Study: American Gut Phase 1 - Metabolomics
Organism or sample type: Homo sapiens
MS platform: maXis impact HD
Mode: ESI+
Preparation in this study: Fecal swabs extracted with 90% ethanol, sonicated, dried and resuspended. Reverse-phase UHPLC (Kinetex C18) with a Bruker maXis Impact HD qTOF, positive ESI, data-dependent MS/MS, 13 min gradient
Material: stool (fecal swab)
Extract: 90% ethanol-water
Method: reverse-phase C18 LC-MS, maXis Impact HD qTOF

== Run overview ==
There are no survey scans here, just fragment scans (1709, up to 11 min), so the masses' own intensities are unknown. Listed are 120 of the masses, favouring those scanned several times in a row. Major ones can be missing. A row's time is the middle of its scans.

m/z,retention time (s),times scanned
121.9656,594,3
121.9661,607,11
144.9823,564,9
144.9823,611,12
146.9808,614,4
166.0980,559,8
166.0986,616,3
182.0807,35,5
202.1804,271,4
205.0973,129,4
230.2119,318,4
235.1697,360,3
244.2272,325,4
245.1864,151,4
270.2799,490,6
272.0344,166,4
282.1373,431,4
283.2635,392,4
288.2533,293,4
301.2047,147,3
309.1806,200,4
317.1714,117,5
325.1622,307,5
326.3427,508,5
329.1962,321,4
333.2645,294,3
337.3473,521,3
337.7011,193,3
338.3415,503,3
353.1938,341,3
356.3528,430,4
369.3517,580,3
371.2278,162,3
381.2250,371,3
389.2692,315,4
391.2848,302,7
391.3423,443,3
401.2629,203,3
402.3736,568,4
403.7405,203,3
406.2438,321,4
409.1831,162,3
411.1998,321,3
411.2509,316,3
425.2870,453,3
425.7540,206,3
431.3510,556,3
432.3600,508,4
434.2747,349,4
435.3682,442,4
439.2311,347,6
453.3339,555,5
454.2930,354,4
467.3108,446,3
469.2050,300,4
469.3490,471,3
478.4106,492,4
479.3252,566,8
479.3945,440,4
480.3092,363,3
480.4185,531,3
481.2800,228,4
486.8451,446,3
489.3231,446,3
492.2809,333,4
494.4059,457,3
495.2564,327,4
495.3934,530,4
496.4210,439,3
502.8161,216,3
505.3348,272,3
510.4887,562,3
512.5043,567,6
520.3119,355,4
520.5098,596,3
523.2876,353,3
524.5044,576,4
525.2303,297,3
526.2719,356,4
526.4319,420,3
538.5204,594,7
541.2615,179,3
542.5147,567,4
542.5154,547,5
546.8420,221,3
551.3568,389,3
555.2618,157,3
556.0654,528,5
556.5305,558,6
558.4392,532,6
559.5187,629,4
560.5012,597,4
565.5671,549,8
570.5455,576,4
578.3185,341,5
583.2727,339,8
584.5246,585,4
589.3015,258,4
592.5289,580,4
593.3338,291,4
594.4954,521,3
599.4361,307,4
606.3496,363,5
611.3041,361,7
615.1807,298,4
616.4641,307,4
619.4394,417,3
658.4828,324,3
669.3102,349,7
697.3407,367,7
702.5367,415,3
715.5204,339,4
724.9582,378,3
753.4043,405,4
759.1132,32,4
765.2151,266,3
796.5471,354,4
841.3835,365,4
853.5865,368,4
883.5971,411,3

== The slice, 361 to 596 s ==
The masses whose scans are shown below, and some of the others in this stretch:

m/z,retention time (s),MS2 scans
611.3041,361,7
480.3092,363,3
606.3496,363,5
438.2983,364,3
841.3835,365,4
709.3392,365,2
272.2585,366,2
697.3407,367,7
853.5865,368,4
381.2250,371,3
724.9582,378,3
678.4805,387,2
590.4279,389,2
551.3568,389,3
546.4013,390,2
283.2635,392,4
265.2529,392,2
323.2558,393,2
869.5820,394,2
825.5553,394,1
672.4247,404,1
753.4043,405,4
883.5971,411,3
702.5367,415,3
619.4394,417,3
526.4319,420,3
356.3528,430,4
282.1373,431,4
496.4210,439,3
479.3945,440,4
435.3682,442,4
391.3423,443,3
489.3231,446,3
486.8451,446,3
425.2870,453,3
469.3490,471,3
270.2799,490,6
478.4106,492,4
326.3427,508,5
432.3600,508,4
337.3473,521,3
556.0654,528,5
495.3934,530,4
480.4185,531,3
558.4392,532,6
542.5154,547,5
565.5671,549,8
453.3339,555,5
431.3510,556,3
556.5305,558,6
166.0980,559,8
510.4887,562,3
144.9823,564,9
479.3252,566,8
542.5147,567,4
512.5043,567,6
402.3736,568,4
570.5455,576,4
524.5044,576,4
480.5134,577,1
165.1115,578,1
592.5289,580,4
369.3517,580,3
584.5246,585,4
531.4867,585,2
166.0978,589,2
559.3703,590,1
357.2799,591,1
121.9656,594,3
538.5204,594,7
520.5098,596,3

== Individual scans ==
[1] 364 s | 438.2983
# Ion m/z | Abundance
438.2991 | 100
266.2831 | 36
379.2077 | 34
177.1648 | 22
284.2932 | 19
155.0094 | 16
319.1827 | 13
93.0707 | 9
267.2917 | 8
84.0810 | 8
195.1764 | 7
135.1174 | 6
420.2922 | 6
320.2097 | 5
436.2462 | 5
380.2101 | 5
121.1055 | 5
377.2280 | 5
Best ion formula, uncertain: C21H45NO6P+.
Peak assignments: 84.0810 C5H10N+ | 93.0707 C7H9+ | 135.1174 C10H15+ | 155.0094 C3H8O5P+ | 266.2831 C18H36N+ | 284.2932 C18H38NO+ | 438.2991 C21H45NO6P+ precursor
Candidates for C21H44NO6P [M+H]+, with the chance of each: 0.14 CCCCCCCCCCCCCCCC(O)C(COP(=O)(O)OC)NC(C)=O | 0.10 NCCOP(=O)(O)OCC1COCCCCCCCCCCCCCCCCO1 | 0.76 other

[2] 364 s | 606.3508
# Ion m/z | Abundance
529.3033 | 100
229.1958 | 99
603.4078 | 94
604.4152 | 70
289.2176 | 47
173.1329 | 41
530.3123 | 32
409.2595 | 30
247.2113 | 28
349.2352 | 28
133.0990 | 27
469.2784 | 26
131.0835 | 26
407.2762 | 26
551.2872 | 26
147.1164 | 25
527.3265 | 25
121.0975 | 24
Best ion formula, uncertain: C29H52NO12+. A better scan would help confirm this.

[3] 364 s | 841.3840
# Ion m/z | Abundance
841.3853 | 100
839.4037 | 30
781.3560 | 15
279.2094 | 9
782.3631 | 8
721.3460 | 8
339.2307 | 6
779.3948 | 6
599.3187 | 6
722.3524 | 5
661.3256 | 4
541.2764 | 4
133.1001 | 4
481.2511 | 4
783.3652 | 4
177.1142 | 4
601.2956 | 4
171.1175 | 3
Best ion formula, uncertain: C39H62NaO18+. This ion alone may not settle the call.
Peak assignments: 171.1175 C13H15+ | 541.2764 C29H42NaO8+ | 599.3187 C32H48NaO9+ | 601.2956 C31H46NaO10+ | 721.3460 C37H53O14+ | 722.3524 C37H54O14+• | 781.3560 C37H58NaO16+ (C2H4O2 lost) | 782.3631 C37H59NaO16+• | 841.3853 C39H62NaO18+ precursor

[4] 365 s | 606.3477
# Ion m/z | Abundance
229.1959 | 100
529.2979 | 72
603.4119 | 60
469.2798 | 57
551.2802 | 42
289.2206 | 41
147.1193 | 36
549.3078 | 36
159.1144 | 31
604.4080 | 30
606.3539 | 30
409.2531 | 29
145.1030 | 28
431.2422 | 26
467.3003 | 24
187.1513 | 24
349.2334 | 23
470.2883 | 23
Best ion formula, uncertain: C29H52NO12+. A better scan would help confirm this.

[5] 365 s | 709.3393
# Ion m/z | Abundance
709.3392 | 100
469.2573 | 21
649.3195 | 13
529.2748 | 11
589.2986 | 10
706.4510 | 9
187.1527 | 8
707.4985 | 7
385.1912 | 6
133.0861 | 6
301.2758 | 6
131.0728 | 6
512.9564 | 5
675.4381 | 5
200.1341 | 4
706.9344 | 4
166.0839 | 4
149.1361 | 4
Best ion formula, uncertain: C34H54NaO14+.

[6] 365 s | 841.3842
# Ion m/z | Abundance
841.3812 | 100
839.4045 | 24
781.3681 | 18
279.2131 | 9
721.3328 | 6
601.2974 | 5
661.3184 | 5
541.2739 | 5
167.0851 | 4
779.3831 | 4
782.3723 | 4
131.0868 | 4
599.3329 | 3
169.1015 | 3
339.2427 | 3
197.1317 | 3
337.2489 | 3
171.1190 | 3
Best ion formula, uncertain: C39H62NaO18+. This ion alone may not settle the call.

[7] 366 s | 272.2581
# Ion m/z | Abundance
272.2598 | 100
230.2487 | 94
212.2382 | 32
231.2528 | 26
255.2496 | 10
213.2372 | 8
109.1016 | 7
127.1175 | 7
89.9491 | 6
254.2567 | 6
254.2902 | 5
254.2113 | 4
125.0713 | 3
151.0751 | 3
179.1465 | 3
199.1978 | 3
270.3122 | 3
Composition C16H34NO2+; not identified further. A better scan would help confirm this.
Peak assignments: 109.1016 C8H13+ | 212.2382 C14H30N+ (C2H4O2 lost) | 230.2487 C14H32NO+ (C2H2O lost) | 272.2598 C16H34NO2+ precursor

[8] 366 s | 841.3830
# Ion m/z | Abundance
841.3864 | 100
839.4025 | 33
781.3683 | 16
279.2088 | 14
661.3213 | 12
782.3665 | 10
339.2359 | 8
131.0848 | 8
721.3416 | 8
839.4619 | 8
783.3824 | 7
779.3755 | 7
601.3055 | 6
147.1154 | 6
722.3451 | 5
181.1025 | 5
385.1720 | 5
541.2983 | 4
Best ion formula, uncertain: C39H62NaO18+. This ion alone may not settle the call.
Peak assignments: 131.0848 C10H11+ | 339.2359 C16H35O7+ | 385.1720 C15H29O11+ | 783.3824 C39H59O16+ | 841.3864 C39H62NaO18+ precursor

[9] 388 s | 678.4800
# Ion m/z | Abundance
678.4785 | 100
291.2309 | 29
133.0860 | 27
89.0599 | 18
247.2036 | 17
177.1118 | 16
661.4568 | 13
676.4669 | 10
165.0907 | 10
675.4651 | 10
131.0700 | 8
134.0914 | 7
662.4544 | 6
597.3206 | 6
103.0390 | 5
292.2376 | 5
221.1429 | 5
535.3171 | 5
C35H68NO11+; most likely C35H64O11 as [M+NH4]+. No structure assigned.
Peak assignments: 89.0599 C4H9O2+ | 103.0390 C4H7O3+ | 131.0700 C6H11O3+ | 165.0907 C10H13O2+ | 247.2036 C17H27O+ | 291.2309 C19H31O2+ | 292.2376 C19H32O2+• | 678.4785 C35H68NO11+ precursor
Candidates for C35H64O11 [M+NH4]+, with the chance of each: 0.27 CCCCCCCCCc1ccc(OCCOCCOCCOCCOCCOCCOCCOCCOCCOCCO)cc1 | 0.16 CCCCCCC(C)(C)c1ccc(OCCOCCOCCOCCOCCOCCOCCOCCOCCOCCO)cc1 | 0.04 CC(C)CC(C)CC(C)c1ccc(OCCOCCOCCOCCOCCOCCOCCOCCOCCOCCO)cc1 | 0.53 other

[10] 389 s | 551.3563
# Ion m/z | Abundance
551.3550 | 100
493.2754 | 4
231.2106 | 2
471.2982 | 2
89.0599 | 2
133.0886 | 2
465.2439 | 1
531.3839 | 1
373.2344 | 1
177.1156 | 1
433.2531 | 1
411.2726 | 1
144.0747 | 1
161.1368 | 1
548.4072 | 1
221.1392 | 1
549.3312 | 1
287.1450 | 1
Best ion formula, uncertain: C31H51O8+. A better scan would help confirm this.

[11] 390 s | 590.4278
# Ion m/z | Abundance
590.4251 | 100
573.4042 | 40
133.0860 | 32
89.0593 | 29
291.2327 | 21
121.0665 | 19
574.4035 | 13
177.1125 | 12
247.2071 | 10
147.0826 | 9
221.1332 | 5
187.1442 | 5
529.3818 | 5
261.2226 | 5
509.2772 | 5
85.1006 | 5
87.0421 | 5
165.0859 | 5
Composition C31H60NO9+; not identified further. A better scan would help confirm this.
Peak assignments: 85.1006 C6H13+ | 221.1332 C17H17+ | 291.2327 C19H31O2+ | 590.4251 C31H60NO9+ precursor

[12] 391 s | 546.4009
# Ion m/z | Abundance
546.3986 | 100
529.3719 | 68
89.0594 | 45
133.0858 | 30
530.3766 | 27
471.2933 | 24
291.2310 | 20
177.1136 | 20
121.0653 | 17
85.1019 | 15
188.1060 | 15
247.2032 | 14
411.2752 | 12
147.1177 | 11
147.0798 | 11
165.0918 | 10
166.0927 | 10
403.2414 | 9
Best ion formula, uncertain: C29H56NO8+.
Peak assignments: 85.1019 C6H13+ | 121.0653 C8H9O+ | 147.0798 C10H11O+ | 188.1060 C12H14NO+ | 291.2310 C19H31O2+ | 529.3719 C29H53O8+ (NH3 lost) | 546.3986 C29H56NO8+ precursor

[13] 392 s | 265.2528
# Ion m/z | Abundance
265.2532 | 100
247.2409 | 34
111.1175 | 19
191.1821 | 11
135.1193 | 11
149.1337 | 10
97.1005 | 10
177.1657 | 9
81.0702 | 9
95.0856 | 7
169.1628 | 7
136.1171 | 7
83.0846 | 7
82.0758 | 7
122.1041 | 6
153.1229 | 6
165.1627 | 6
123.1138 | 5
C18H33O+; most likely C18H34O2 as [M+H-H2O]+. No structure assigned.

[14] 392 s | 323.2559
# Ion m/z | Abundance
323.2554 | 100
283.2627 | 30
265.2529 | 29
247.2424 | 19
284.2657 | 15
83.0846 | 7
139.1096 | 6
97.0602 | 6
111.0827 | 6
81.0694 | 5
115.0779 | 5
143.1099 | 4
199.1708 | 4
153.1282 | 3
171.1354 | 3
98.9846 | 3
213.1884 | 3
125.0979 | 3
Best ion formula, uncertain: C18H36NaO3+.
Peak assignments: 81.0694 C6H9+ | 83.0846 C6H11+ | 139.1096 C7H16NaO+ | 247.2424 C18H31+ | 265.2529 C18H33O+ | 283.2627 C18H35O2+ (HNaO lost) | 323.2554 C18H36NaO3+ precursor

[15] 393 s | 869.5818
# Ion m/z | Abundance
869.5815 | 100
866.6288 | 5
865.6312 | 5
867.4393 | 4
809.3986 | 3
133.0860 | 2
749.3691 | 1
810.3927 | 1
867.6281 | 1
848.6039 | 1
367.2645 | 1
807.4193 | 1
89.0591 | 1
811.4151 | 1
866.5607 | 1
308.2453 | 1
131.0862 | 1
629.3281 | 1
Best ion formula, uncertain: C42H86NaO16+. This ion alone may not settle the call.

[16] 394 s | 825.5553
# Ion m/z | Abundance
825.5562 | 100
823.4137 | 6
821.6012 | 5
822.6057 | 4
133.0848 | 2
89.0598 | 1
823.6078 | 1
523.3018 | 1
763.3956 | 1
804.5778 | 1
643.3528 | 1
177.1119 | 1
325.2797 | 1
Best ion formula, uncertain: C40H82NaO15+. This ion alone may not settle the call.

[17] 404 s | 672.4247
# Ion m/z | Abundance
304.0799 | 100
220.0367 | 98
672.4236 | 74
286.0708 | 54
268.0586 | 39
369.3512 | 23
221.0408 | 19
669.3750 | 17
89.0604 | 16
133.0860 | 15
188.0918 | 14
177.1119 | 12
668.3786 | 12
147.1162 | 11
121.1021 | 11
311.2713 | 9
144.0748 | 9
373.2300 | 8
Best ion formula, uncertain: C35H63NO9P+.
Peak assignments: 147.1162 C11H15+ | 188.0918 C8H14NO4+ | 220.0367 C7H11NO5P+ | 286.0708 C15H12NO5+ | 311.2713 C23H35+ | 369.3512 C27H45+ | 672.4236 C35H63NO9P+ precursor

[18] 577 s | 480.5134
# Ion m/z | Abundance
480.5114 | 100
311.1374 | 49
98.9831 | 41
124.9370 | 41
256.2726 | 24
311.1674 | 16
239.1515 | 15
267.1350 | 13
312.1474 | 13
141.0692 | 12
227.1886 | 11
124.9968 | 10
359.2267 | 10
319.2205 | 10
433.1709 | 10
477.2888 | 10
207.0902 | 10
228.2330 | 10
Best ion formula, uncertain: C32H66NO+. A better scan would help confirm this.

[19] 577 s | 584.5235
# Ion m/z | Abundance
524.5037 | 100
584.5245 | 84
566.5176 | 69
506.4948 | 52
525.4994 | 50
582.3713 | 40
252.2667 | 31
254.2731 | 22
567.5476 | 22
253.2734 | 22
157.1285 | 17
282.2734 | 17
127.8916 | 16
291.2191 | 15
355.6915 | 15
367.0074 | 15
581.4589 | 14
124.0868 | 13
Composition C35H70NO5+; not identified further.

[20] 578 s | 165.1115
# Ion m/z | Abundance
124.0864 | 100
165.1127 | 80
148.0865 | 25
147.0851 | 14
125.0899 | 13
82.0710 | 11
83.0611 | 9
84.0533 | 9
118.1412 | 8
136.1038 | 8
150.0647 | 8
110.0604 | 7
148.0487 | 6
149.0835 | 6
By mass alone: 124.0864 C6H10N3+, 83.0611 C4H7N2+.

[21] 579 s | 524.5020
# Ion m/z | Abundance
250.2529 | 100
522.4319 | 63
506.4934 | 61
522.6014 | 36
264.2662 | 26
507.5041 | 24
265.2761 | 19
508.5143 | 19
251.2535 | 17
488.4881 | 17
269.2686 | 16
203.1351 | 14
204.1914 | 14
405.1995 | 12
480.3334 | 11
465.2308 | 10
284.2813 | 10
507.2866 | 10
Tentatively the lipid Cer 33:1;O2 (C33H65NO3, [M+H]+).

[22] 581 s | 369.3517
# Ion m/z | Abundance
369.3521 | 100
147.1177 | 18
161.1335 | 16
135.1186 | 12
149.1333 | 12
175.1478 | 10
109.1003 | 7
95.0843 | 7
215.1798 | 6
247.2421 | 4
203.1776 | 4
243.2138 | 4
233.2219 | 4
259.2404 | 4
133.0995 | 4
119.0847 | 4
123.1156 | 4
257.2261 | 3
Composition C27H45+; not identified further. A better scan would help confirm this.

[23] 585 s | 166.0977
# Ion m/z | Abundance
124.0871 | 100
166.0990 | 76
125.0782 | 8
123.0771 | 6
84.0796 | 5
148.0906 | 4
Candidate ion formulas, none certain: C8H12N3O+, score 0.74. The first would be C8H11N3O as [M+H]+. Under C8H12N3O+: fragment formulas: 124.0871 C6H10N3+, 84.0796 C5H10N+. Precursor loses C2H2O to 124.0871.

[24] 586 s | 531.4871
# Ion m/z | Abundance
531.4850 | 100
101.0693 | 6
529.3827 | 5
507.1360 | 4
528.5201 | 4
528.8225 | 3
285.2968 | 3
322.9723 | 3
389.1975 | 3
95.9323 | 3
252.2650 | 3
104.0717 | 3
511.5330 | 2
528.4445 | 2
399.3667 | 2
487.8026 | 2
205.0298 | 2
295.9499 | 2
Best ion formula, uncertain: C32H64N2NaO2+. This ion alone may not settle the call.

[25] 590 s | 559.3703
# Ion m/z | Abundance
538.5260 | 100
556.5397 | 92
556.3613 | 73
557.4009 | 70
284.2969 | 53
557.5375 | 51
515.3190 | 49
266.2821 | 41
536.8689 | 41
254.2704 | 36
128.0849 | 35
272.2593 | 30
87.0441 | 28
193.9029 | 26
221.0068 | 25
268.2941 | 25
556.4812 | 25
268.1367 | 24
By mass alone: 87.0441 C4H7O2+.

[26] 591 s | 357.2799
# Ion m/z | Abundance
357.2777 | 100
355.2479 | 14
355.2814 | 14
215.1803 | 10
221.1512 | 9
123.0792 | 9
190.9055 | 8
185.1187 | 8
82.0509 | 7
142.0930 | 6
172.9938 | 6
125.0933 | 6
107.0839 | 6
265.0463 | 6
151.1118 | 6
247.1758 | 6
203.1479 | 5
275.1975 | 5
Best ion formula, uncertain: C24H37O2+. A better scan would help confirm this.

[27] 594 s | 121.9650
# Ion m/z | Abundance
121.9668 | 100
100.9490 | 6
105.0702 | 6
Reads as inorganic or metal-containing ion. A better scan would help confirm this.

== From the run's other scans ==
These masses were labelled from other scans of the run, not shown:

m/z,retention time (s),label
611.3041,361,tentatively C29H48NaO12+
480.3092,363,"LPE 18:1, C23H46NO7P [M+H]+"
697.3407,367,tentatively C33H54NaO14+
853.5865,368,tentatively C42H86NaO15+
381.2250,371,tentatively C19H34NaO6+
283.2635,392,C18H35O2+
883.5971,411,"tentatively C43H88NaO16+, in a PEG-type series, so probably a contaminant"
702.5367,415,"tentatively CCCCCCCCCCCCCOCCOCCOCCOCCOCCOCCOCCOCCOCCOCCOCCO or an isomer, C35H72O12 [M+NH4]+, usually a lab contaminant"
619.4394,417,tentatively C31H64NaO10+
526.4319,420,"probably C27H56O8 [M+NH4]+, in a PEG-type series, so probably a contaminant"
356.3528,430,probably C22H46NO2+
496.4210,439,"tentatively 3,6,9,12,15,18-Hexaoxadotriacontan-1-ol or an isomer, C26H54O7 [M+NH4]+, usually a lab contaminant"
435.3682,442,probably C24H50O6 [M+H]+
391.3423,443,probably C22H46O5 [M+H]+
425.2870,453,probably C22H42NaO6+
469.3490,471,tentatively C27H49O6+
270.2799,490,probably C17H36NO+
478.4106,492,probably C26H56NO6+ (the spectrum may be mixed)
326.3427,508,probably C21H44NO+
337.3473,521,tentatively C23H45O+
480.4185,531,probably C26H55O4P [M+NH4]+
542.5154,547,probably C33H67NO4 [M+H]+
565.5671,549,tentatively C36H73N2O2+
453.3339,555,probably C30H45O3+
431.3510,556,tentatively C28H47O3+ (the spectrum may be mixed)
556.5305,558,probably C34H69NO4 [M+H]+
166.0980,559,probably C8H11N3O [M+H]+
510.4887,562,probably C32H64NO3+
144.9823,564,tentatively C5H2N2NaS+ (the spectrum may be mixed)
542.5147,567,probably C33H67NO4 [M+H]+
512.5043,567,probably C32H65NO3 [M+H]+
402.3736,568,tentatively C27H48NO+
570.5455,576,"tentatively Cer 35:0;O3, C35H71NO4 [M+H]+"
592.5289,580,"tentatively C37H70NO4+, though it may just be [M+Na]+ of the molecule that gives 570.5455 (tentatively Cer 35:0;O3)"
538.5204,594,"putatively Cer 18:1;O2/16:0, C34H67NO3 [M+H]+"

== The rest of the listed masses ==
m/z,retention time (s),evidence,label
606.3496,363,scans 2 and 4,tentatively C29H52NO12+
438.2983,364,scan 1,tentatively C21H45NO6P+
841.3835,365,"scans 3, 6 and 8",tentatively C39H62NaO18+
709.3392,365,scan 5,tentatively C34H54NaO14+
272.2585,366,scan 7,probably C16H34NO2+
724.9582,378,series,"likely a PEG-type polymer or detergent, one of a series with steps of C2H4O"
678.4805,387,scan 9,"probably C35H64O11 [M+NH4]+, in a PEG-type series, so probably a contaminant"
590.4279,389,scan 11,"probably C31H60NO9+, in a PEG-type series, so probably a contaminant"
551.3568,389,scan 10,tentatively C31H51O8+
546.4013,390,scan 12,"tentatively C29H56NO8+, in a PEG-type series, so probably a contaminant"
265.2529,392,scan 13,probably C18H34O2 [M+H-H2O]+
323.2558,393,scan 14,tentatively C18H36NaO3+
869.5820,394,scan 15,"tentatively C42H86NaO16+, in a PEG-type series, so probably a contaminant"
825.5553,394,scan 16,"tentatively C40H82NaO15+, in a PEG-type series, so probably a contaminant"
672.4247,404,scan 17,tentatively C35H63NO9P+
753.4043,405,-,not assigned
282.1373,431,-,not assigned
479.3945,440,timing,"probably [M+H]+ of the molecule that gives 496.4210 (tentatively 3,6,9,12,15,18-Hexaoxadotriacontan-1-ol or an isomer), usually a lab contaminant"
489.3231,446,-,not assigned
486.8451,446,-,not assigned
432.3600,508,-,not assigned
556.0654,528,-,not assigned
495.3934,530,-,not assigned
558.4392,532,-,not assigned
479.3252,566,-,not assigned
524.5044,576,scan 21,"tentatively Cer 33:1;O2, C33H65NO3 [M+H]+"
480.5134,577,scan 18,tentatively C32H66NO+
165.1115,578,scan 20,not assigned
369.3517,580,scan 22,probably C27H45+
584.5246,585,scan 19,probably C35H70NO5+
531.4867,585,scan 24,tentatively C32H64N2NaO2+
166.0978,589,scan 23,not assigned
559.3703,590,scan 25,not assigned
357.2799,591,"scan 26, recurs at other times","tentatively C24H37O2+ (perhaps background, or a peak's tail)"
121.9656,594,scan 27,probably an inorganic or metal-containing ion
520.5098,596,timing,probably [M+H-H2O]+ of the molecule that gives 538.5204 (putatively Cer 18:1;O2/16:0)

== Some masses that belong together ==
- At 439 s, 2 masses probably come from one molecule, tentatively 3,6,9,12,15,18-Hexaoxadotriacontan-1-ol or an isomer (C26H54O7), usually a lab contaminant: 496.4210 [M+NH4]+ and 479.3945 [M+H]+.
- At 594 s, 2 masses probably come from one molecule, putatively Cer 18:1;O2/16:0 (C34H67NO3): 538.5204 [M+H]+ and 520.5098 [M+H-H2O]+.